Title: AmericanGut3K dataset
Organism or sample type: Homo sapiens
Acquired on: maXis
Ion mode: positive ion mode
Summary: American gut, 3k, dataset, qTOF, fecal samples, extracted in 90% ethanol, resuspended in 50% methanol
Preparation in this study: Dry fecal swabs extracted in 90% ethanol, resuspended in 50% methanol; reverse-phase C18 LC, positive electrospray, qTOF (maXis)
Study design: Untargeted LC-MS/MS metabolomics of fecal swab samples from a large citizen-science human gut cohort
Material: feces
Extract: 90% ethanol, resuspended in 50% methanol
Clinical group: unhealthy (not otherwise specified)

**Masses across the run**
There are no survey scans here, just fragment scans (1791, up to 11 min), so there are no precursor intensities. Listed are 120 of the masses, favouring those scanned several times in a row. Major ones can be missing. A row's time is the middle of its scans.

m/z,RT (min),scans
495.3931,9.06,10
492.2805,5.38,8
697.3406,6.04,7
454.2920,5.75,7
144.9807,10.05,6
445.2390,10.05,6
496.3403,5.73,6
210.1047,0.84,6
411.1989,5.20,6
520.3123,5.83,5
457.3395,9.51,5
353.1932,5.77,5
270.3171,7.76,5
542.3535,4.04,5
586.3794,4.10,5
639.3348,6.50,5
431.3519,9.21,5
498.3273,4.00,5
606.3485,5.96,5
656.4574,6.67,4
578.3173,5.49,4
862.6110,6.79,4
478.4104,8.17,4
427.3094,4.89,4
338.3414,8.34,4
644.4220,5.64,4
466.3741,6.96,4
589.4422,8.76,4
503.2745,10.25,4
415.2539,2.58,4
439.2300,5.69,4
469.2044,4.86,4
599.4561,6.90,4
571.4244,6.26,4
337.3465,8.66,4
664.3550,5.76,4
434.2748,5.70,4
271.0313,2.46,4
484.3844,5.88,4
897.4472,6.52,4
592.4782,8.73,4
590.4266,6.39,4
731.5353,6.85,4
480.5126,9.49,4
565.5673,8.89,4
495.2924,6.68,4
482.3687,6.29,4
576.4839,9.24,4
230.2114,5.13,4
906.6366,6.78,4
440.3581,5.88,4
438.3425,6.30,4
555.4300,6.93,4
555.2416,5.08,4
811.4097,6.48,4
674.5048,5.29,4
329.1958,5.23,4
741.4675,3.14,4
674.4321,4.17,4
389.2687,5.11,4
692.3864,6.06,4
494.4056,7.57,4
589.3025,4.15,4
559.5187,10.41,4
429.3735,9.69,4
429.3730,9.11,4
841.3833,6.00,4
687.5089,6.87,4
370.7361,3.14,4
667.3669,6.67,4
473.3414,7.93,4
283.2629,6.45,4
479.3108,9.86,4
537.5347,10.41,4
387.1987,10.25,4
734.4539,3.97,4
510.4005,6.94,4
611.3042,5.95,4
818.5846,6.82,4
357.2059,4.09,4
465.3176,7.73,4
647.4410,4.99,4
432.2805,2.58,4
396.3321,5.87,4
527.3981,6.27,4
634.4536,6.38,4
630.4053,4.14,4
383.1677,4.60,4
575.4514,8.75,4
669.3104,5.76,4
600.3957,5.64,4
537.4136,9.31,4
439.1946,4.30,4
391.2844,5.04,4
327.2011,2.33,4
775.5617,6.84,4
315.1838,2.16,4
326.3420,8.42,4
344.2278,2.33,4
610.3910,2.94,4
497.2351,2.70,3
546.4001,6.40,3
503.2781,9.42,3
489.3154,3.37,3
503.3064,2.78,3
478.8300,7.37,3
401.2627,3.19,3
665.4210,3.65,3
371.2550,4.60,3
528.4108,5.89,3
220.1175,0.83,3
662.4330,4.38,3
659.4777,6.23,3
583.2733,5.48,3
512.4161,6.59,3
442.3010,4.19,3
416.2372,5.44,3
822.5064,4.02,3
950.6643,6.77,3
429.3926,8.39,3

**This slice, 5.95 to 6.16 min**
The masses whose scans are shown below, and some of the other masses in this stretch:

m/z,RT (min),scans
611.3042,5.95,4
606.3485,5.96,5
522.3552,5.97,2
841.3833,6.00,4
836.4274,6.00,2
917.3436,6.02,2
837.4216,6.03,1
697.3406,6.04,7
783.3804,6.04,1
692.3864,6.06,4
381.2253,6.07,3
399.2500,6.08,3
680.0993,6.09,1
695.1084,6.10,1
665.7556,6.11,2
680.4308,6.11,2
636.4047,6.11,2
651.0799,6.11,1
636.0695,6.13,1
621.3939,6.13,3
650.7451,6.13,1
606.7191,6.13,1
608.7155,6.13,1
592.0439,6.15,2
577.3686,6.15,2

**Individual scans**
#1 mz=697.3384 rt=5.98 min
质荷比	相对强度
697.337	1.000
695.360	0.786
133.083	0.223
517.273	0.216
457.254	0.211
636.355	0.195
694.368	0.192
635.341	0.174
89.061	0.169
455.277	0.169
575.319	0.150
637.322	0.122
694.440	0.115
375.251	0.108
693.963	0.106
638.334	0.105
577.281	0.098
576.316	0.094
Tentative composition C33H54NaO14+. This scan alone may not settle the call.

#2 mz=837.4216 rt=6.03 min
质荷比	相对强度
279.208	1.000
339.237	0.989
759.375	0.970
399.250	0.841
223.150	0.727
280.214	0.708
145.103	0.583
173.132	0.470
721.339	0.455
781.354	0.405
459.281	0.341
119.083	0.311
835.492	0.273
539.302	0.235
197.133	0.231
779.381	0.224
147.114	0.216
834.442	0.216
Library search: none. No confident formula. Precursor loses C6H6 to 759.375. Fragments with one fitting formula: 173.132 C13H17+.

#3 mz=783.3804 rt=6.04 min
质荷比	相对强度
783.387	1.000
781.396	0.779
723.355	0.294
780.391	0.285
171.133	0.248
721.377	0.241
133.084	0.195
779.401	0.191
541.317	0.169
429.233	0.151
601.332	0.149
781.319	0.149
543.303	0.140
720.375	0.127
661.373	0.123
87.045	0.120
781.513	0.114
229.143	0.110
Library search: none. No confident formula. Precursor loses C2H4O2 to 723.355. Fragments with one fitting formula: 87.045 C4H7O2+.

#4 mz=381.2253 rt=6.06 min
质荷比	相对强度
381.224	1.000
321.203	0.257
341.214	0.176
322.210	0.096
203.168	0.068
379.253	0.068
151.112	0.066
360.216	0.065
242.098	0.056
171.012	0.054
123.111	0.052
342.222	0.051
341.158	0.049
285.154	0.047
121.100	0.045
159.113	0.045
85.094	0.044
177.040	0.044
Tentative composition C19H34NaO6+. This scan alone may not settle the call.

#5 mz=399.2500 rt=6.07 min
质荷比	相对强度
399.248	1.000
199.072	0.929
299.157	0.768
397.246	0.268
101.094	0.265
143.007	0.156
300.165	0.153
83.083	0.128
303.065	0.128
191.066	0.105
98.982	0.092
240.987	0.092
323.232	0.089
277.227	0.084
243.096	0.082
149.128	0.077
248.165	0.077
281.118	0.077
[M+H]+ of C18H39O7P; best candidate, uncertain: Tri(butoxyethyl)phosphate, CCCCOCCOP(=O)(OCCOCCCC)OCCOCCCC.

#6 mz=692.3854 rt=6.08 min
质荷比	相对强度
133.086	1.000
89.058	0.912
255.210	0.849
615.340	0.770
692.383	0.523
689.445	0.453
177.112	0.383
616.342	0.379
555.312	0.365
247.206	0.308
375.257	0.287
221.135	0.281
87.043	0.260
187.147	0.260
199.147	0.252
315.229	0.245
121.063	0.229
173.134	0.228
Tentative composition C33H58NO14+. Estimated probability 0.65.
Assigned peaks:
- 133.086: C6H13O3+
- 187.147: C14H19+
- 199.147: C15H19+
- 247.206: C17H27O+
- 255.210: C19H27+
- 375.257: C26H33NO+•
- 555.312: C29H47O10+
- 615.340: C31H51O12+ (loss of C2H7NO2)
- 692.383: C33H58NO14+ precursor

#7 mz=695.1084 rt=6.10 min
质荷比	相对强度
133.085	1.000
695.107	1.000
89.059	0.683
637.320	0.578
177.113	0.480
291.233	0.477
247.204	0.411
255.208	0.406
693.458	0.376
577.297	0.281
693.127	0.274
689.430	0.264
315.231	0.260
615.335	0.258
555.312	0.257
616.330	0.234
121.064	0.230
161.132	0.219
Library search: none. No confident formula. Fragments with one fitting formula: 161.132 C12H17+, 89.059 C4H9O2+. Possible markers: 89.059 (polyethylene glycol unit).

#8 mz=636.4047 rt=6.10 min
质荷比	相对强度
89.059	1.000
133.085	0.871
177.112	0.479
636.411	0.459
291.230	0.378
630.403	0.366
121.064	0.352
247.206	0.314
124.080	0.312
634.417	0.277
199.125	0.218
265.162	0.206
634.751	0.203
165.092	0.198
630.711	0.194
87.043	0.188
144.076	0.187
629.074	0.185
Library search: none. No confident formula. Fragments with one fitting formula: 144.076 C5H10N3O2+, 89.059 C4H9O2+. Possible markers: 89.059 (polyethylene glycol unit).

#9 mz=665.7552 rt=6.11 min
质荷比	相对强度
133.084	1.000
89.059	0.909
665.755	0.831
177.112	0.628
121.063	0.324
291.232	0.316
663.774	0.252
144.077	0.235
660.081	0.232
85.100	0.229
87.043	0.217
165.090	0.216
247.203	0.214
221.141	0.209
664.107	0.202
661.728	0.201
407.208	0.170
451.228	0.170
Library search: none. No confident formula. Fragments with one fitting formula: 89.059 C4H9O2+, 85.100 C6H13+. Possible markers: 89.059 (polyethylene glycol unit).

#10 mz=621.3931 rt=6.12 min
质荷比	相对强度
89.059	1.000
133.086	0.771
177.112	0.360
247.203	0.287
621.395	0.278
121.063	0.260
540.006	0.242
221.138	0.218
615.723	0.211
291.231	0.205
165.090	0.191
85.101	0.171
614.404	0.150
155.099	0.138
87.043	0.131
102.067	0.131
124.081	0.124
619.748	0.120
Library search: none. No confident formula. Fragments with one fitting formula: 89.059 C4H9O2+, 85.101 C6H13+. Possible markers: 89.059 (polyethylene glycol unit).

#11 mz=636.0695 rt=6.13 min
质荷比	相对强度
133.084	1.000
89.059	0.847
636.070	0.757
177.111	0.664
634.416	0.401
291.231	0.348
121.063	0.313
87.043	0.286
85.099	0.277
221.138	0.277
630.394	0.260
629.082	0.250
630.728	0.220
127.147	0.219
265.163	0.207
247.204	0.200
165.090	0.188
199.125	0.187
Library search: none. No confident formula. Fragments with one fitting formula: 127.147 C9H19+, 89.059 C4H9O2+, 87.043 C4H7O2+. Possible markers: 89.059 (polyethylene glycol unit).

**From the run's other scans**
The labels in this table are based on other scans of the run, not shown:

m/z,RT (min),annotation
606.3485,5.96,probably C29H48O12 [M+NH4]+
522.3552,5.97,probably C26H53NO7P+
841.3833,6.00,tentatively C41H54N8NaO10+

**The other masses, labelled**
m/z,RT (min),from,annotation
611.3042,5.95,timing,probably [M+Na]+ of the molecule that gives 606.3485 (C29H48O12)
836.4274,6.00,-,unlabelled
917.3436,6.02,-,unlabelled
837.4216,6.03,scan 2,unlabelled
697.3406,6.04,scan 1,tentatively C33H54NaO14+
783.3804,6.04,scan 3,unlabelled
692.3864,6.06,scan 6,tentatively C33H58NO14+
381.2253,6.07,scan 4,tentatively C19H34NaO6+
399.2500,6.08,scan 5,"tentatively Tri(butoxyethyl)phosphate, C18H39O7P [M+H]+, usually a lab contaminant"
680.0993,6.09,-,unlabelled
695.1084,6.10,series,"probably a PEG-type polymer or detergent, in a series 44.026 Da apart in neutral mass"
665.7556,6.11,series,"probably a PEG-type polymer or detergent, in a series 44.026 Da apart in neutral mass"
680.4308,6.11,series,"probably a PEG-type polymer or detergent, in a series 44.026 Da apart in neutral mass"
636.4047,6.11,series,"probably a PEG-type polymer or detergent, in a series 44.026 Da apart in neutral mass"
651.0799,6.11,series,"probably a PEG-type polymer or detergent, in a series 44.026 Da apart in neutral mass"
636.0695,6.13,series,"probably a PEG-type polymer or detergent, in a series 44.026 Da apart in neutral mass"
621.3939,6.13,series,"probably a PEG-type polymer or detergent, in a series 44.026 Da apart in neutral mass"
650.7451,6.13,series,"probably a PEG-type polymer or detergent, in a series 44.026 Da apart in neutral mass"
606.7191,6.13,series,"probably a PEG-type polymer or detergent, in a series 44.026 Da apart in neutral mass"
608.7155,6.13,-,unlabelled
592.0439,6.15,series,"probably a PEG-type polymer or detergent, in a series 44.026 Da apart in neutral mass"
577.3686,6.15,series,"probably a PEG-type polymer or detergent, in a series 44.026 Da apart in neutral mass"

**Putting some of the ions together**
- At 5.96 min, 2 masses probably come from one molecule, C29H48O12: 606.3485 [M+NH4]+ and 611.3042 [M+Na]+.